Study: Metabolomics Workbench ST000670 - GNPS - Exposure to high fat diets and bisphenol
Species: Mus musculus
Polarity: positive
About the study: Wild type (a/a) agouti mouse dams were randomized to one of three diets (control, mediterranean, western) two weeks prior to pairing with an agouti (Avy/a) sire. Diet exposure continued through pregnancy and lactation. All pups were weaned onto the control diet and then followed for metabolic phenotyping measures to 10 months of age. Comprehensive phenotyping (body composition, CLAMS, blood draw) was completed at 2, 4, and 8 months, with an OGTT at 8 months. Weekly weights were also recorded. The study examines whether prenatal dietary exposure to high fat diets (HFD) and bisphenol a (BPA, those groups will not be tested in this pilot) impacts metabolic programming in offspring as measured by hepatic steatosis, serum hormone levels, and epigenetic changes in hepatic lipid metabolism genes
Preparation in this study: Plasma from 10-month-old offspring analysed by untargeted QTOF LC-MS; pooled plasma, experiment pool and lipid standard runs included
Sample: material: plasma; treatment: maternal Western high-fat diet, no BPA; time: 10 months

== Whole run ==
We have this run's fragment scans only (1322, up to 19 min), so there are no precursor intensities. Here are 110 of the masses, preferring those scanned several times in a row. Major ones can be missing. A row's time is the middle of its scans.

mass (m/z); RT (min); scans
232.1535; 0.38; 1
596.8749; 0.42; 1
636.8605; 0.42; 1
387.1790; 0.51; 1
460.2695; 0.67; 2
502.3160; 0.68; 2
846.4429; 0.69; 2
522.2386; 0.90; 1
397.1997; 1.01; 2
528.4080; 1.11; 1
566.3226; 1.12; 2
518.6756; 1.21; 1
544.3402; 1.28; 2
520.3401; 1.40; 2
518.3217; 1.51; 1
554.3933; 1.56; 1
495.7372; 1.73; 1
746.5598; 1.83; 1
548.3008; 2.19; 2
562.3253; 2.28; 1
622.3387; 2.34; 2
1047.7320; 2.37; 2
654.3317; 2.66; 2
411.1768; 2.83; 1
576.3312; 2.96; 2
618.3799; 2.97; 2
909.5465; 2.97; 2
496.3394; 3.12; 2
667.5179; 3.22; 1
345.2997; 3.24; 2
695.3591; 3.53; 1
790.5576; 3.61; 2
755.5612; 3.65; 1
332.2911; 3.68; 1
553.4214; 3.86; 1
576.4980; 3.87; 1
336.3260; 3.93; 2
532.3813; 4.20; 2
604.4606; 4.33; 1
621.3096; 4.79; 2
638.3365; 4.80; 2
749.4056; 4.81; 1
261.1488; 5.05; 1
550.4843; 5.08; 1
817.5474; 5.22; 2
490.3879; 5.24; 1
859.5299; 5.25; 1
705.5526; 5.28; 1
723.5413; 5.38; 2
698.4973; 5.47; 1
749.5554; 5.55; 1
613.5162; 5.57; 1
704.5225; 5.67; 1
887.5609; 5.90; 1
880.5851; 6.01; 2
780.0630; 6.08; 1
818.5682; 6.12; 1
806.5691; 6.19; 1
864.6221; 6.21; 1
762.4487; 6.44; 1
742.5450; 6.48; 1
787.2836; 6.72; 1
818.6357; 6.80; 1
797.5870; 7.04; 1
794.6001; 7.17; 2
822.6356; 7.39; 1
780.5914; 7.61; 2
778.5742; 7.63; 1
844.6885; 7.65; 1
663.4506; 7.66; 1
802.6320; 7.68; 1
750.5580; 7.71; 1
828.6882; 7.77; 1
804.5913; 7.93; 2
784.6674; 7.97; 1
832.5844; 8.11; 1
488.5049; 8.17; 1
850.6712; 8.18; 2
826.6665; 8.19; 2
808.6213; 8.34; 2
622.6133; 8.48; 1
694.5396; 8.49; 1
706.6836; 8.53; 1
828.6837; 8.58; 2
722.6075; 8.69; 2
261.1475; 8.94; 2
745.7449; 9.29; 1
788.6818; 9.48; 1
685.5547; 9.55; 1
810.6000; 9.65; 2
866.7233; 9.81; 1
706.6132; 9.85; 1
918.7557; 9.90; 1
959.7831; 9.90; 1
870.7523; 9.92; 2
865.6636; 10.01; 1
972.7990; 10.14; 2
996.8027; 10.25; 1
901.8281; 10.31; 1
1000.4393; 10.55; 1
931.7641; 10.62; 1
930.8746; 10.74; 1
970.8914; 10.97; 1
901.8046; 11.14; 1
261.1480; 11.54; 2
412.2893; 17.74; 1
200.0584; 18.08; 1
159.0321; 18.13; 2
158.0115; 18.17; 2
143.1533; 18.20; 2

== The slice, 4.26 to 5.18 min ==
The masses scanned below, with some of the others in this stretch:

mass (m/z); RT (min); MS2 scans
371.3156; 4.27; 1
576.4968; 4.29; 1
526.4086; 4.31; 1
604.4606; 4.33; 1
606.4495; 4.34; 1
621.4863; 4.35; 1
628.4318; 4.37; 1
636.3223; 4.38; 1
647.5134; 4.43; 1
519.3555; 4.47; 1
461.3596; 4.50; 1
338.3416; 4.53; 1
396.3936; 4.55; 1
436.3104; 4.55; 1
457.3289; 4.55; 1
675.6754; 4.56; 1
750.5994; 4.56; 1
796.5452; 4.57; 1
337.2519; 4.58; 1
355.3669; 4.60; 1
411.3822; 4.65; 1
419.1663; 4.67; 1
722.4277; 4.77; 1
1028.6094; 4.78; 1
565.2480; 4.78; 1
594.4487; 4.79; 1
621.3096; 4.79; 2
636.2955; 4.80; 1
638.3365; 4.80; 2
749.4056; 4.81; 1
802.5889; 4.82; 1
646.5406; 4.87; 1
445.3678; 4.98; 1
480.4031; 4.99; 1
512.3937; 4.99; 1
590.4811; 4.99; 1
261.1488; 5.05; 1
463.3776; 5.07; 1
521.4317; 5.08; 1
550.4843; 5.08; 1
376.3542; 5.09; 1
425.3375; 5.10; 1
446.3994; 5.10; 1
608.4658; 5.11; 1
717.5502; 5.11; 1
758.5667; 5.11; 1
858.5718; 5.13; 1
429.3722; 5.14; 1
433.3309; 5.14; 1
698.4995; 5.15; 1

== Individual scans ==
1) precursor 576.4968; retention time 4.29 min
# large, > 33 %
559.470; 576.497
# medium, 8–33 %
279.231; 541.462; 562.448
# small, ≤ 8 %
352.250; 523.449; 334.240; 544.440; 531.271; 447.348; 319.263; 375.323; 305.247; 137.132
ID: Ion C36H66NO4+, likely [M+NH4]+ of C36H62O4; structure open. Confidence 0.96.
Annotated peaks: 279.231 = C18H31O2+; 352.250 = C20H34NO4+; 523.449 = C36H59O2+; 541.462 = C36H61O3+; 559.470 = C36H63O4+; 576.497 = C36H66NO4+ (precursor)

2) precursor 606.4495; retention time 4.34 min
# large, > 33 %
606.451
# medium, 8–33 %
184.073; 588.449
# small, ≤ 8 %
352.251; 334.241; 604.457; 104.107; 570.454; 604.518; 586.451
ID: lysophosphatidylcholine; LPC 24:1; C32H64NO7P; [M+H]+. The chain is known only by its carbons and double bonds.
Annotated peaks: 104.107 = C5H14NO+; 184.073 = C5H15NO4P+; 606.451 = C32H65NO7P+ (precursor)

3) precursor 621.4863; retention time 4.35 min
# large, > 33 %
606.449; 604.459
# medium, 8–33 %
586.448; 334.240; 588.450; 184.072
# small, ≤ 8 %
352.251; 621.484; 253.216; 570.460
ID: Neutral losses: NH3 to 604.459, H2O + NH3 to 586.448. No confident formula. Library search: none.

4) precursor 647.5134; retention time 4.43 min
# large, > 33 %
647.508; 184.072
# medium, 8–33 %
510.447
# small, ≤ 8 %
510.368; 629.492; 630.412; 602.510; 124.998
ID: Fragments are those of a sphingomyelin. Mass fits SM 30:1;O2, C35H71N2O6P, as [M+H]+.
Annotated peaks: 184.072 = C5H15NO4P+; 647.508 = C35H72N2O6P+ (precursor)

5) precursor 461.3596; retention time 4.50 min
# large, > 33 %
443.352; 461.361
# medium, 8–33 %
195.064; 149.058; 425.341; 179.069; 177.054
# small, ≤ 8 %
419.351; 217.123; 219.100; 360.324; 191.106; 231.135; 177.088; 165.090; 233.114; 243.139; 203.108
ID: Composition C29H49O4+; not identified further. Confidence 0.99. Class: Prenol lipids.
Possible structures for C29H48O4 [M+H]+ (probability): Cc1c(C)c2c(c(C(=O)O)c1O)CCC(C)(CCCC(C)CCCC(C)CCCC(C)C)O2 (0.27); Cc1c(O)c(C)c(C(=O)O)c2c1CCC(C)(CCCC(C)CCCC(C)CCCC(C)C)O2 (0.23); Cc1c(O)c(C(=O)O)c(C)c2c1CCC(C)(CCCC(C)CCCC(C)CCCC(C)C)O2 (in silico) (0.05); CCCCCCCCCCCCCCCCC1(C)CCc2c(c(C)c(C)c(O)c2C(=O)O)O1 (0.04); none of these (0.41)
Annotated peaks: 177.054 = C10H9O3+; 179.069 = C10H11O3+; 195.064 = C10H11O4+; 217.123 = C14H17O2+; 219.100 = C13H15O3+; 419.351 = C27H47O3+; 425.341 = C29H45O2+; 443.352 = C29H47O3+; 461.361 = C29H49O4+ (precursor)

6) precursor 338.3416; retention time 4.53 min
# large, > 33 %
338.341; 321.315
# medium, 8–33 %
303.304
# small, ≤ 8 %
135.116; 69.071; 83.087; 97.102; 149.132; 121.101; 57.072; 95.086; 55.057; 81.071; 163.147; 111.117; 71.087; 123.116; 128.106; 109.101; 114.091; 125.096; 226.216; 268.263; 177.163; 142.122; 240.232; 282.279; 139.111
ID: Composition C22H44NO+; not identified further. Confidence 1.00.
Annotated peaks: 81.071 = C6H9+; 95.086 = C7H11+; 97.102 = C7H13+; 109.101 = C8H13+; 111.117 = C8H15+; 114.091 = C6H12NO+; 121.101 = C9H13+; 123.116 = C9H15+; 125.096 = C8H13O+; 128.106 = C7H14NO+; 135.116 = C10H15+; 139.111 = C9H15O+; 142.122 = C8H16NO+; 149.132 = C11H17+; 163.147 = C12H19+; 177.163 = C13H21+; 226.216 = C14H28NO+; 240.232 = C15H30NO+; 268.263 = C17H34NO+; 282.279 = C18H36NO+; 303.304 = C22H39+; 321.315 = C22H41O+; 338.341 = C22H44NO+ (precursor)

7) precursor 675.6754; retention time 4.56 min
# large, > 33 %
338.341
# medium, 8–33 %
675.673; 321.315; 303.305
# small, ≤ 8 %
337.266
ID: Composition C44H87N2O2+; not identified further. Confidence 0.98.
Annotated peaks: 303.305 = C22H39+; 321.315 = C22H41O+; 338.341 = C22H44NO+; 675.673 = C44H87N2O2+ (precursor)

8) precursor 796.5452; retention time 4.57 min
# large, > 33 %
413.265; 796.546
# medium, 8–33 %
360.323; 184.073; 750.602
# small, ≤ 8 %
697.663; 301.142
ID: Best ion formula, uncertain: C44H79NO9P+. Confidence 0.52.
Annotated peaks: 184.073 = C5H15NO4P+; 413.265 = C19H42O7P+; 796.546 = C44H79NO9P+ (precursor)

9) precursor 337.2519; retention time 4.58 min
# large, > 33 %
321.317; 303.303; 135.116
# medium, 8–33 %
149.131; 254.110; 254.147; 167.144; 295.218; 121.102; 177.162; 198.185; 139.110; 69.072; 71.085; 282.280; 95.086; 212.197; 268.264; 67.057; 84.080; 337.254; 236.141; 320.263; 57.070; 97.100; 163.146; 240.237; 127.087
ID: Small ions: 167.144 C11H19O+, 135.116 C10H15+, 127.087 C6H11N2O+, 121.102 C9H13+, 97.100 C7H13+, 95.086 C7H11+, 84.080 C5H10N+, 71.085 C5H11+, 57.070 C4H9+. No confident formula. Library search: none.

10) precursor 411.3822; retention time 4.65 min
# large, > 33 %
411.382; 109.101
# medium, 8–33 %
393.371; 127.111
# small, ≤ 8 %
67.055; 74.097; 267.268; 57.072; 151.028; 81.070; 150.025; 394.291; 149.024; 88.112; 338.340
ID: Composition C26H51O3+; not identified further. Confidence 1.00.
Annotated peaks: 67.055 = C5H7+; 81.070 = C6H9+; 109.101 = C8H13+; 127.111 = C8H15O+; 267.268 = C18H35O+; 393.371 = C26H49O2+; 411.382 = C26H51O3+ (precursor)

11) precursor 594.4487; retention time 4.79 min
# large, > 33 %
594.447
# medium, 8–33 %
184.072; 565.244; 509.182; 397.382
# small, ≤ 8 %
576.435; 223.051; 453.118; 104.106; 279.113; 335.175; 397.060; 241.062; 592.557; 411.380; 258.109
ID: Level 3: LPC 23:0 | C31H64NO7P | [M+H]+.
Annotated peaks: 104.106 = C5H14NO+; 184.072 = C5H15NO4P+; 223.051 = C11H12O3P+; 241.062 = C11H14O4P+; 279.113 = C15H20O3P+; 397.382 = C29H49+; 576.435 = C31H63NO6P+; 594.447 = C31H65NO7P+ (precursor)

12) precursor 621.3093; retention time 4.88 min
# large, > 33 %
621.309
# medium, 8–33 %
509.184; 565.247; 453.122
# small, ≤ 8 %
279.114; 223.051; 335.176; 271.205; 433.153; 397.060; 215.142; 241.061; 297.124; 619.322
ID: Ion C33H51O7P2+, likely [M+H]+ of C33H50O7P2; structure open. Confidence 0.93.
Annotated peaks: 215.142 = C15H19O+; 223.051 = C11H12O3P+; 271.205 = C19H27O+; 279.114 = C15H20O3P+; 397.060 = C17H19O7P2+; 433.153 = C19H31O7P2+; 453.122 = C21H27O7P2+; 509.184 = C25H35O7P2+; 565.247 = C29H43O7P2+; 621.309 = C33H51O7P2+ (precursor)

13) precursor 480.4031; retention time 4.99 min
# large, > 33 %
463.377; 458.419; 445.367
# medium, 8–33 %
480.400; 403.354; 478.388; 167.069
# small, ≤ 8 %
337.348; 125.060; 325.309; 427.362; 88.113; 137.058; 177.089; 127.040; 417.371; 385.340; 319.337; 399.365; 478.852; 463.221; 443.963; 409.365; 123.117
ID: Ion C29H54NO4+, likely [M+NH4]+ of C29H50O4; structure open. Confidence 0.93.
Possible structures for C29H50O4 [M+NH4]+ (probability): Alpha-Tocospiro A, CC(=O)C1(O)C(C)=C(C)C(=O)C12CCC(C)(CCCC(C)CCCC(C)CCCC(C)C)O2 (0.11); CC(=O)C12OC(C)(CCCC(C)CCCC(C)CCCC(C)C)CCC1(O)C(=O)C(C)=C2C (0.07); none of these (0.82)
Annotated peaks: 125.060 = C7H9O2+; 137.058 = C8H9O2+; 167.069 = C9H11O3+; 325.309 = C21H41O2+; 337.348 = C23H45O+; 403.354 = C27H47O2+; 417.371 = C28H49O2+; 445.367 = C29H49O3+; 463.377 = C29H51O4+; 480.400 = C29H54NO4+ (precursor)

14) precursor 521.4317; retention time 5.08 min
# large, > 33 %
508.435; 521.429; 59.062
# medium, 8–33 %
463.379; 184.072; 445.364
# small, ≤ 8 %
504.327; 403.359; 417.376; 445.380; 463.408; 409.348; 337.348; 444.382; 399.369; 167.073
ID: Best ion formula, uncertain: C31H57N2O4+. Another ion of the same compound would help confirm this.

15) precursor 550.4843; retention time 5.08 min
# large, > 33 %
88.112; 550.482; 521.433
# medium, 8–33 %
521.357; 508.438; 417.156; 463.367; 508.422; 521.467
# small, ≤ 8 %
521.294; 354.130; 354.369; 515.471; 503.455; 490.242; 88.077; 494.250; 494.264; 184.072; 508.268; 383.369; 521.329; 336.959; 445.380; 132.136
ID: Neutral losses: C3H6 to 508.438. Small ions: 88.112 C5H14N+, 88.077 C4H10NO+. No confident formula. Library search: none.

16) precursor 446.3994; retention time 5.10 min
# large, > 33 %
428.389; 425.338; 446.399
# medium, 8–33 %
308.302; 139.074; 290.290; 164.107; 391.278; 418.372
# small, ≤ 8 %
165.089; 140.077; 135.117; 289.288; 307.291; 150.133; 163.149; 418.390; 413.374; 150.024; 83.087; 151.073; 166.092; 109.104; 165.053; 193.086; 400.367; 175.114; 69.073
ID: Best ion formula, uncertain: C29H52NO2+. This scan alone may not settle the call. Confidence 0.72.
Annotated peaks: 135.117 = C10H15+; 139.074 = C8H11O2+; 164.107 = C10H14NO+; 428.389 = C29H50NO+; 446.399 = C29H52NO2+ (precursor)

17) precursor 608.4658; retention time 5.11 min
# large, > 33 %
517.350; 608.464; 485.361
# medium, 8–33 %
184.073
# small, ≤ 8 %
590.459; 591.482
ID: Best ion formula, uncertain: C32H67NO7P+.

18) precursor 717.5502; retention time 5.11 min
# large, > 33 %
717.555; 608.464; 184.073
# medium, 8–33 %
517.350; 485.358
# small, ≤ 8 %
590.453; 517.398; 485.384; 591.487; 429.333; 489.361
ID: Best ion formula, uncertain: C39H78N2O7P+. This scan alone may not settle the call. Confidence 0.68.
Annotated peaks: 184.073 = C5H15NO4P+; 517.398 = C29H58O5P+; 590.453 = C32H65NO6P+; 608.464 = C32H67NO7P+; 717.555 = C39H78N2O7P+ (precursor)

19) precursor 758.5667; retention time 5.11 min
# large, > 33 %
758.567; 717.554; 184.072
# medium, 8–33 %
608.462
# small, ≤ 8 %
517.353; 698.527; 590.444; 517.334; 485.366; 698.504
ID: Fragments are those of a phosphatidylcholine. Mass fits PC 34:2, C42H80NO8P, as [M+H]+.
Annotated peaks: 184.072 = C5H15NO4P+; 758.567 = C42H81NO8P+ (precursor)

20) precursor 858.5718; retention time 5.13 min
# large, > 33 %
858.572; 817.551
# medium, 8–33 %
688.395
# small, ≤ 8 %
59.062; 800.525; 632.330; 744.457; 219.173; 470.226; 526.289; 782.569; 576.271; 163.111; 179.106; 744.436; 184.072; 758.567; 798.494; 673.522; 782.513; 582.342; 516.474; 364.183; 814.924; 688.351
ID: Best ion formula, uncertain: C50H76N5O7+. Another ion of the same compound would help confirm this. Confidence 0.54.
Annotated peaks: 163.111 = C11H15O+; 179.106 = C11H15O2+; 219.173 = C15H23O+; 470.226 = C25H32N3O6+; 526.289 = C29H40N3O6+; 576.271 = C32H38N3O7+; 632.330 = C36H46N3O7+; 688.395 = C40H54N3O7+; 744.436 = C42H58N5O7+; 744.457 = C44H62N3O7+; 800.525 = C48H70N3O7+; 817.551 = C48H73N4O7+; 858.572 = C50H76N5O7+ (precursor)

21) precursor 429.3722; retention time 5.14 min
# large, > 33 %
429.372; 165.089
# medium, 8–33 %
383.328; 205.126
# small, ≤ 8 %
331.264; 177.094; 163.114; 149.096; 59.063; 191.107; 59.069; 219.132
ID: Best ion formula, uncertain: C29H49O2+. This scan alone may not settle the call.

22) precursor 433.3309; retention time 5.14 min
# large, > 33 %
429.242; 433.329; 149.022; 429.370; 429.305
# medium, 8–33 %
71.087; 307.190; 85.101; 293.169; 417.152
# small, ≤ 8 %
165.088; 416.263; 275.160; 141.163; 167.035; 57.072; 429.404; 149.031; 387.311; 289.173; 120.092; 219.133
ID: Composition C27H45O4+; not identified further. This scan alone may not settle the call. Much of the strong signal is not assigned to this ion.

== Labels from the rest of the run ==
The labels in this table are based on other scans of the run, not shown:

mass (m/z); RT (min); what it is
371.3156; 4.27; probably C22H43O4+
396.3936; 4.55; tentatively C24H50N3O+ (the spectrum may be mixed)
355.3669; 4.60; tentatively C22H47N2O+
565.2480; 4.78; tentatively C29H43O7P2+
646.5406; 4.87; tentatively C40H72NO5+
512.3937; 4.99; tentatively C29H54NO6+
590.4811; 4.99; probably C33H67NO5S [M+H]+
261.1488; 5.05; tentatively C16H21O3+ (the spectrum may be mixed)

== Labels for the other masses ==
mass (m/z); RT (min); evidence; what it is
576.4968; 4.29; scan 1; probably C36H62O4 [M+NH4]+
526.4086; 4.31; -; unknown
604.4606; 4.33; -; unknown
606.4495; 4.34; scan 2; LPC 24:1, C32H64NO7P [M+H]+
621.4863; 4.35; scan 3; unknown
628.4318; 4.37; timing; probably [M+Na]+ of the molecule that gives 606.4495 (LPC 24:1)
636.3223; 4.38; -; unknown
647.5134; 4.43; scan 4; SM 30:1;O2, C35H71N2O6P [M+H]+
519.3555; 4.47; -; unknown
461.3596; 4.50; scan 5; C29H49O4+
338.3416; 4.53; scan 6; C22H44NO+
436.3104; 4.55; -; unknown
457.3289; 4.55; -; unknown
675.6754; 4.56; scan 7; C44H87N2O2+
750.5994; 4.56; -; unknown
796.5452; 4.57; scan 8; tentatively C44H79NO9P+
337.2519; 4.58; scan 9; unknown
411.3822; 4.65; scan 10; C26H51O3+
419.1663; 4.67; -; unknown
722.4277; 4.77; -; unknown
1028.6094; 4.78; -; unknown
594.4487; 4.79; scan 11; LPC 23:0, C31H64NO7P [M+H]+
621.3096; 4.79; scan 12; probably C33H50O7P2 [M+H]+
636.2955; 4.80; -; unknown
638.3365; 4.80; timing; probably [M+NH4]+ of the molecule that gives 621.3096 (C33H50O7P2)
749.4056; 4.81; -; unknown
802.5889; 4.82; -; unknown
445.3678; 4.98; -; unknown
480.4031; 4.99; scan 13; probably C29H50O4 [M+NH4]+
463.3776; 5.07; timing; probably [M+H]+ of the molecule that gives 480.4031 (C29H50O4)
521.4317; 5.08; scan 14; tentatively C31H57N2O4+
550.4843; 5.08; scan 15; unknown
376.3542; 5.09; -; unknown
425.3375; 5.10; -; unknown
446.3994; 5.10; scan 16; tentatively C29H52NO2+
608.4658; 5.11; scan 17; tentatively C32H67NO7P+
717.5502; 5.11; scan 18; tentatively C39H78N2O7P+
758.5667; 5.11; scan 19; PC 34:2, C42H80NO8P [M+H]+
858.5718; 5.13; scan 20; tentatively C50H76N5O7+
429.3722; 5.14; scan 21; tentatively C29H49O2+
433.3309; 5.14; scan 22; probably C27H45O4+ (the spectrum may be mixed)
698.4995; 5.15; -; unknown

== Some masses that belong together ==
- At 4.34 min, 2 masses probably come from one molecule, LPC 24:1 (C32H64NO7P): 606.4495 [M+H]+ and 628.4318 [M+Na]+.
- At 4.79 min, 2 masses probably come from one molecule, C33H50O7P2: 621.3096 [M+H]+ and 638.3365 [M+NH4]+.
- At 4.99 min, 2 masses probably come from one molecule, C29H50O4: 480.4031 [M+NH4]+ and 463.3776 [M+H]+.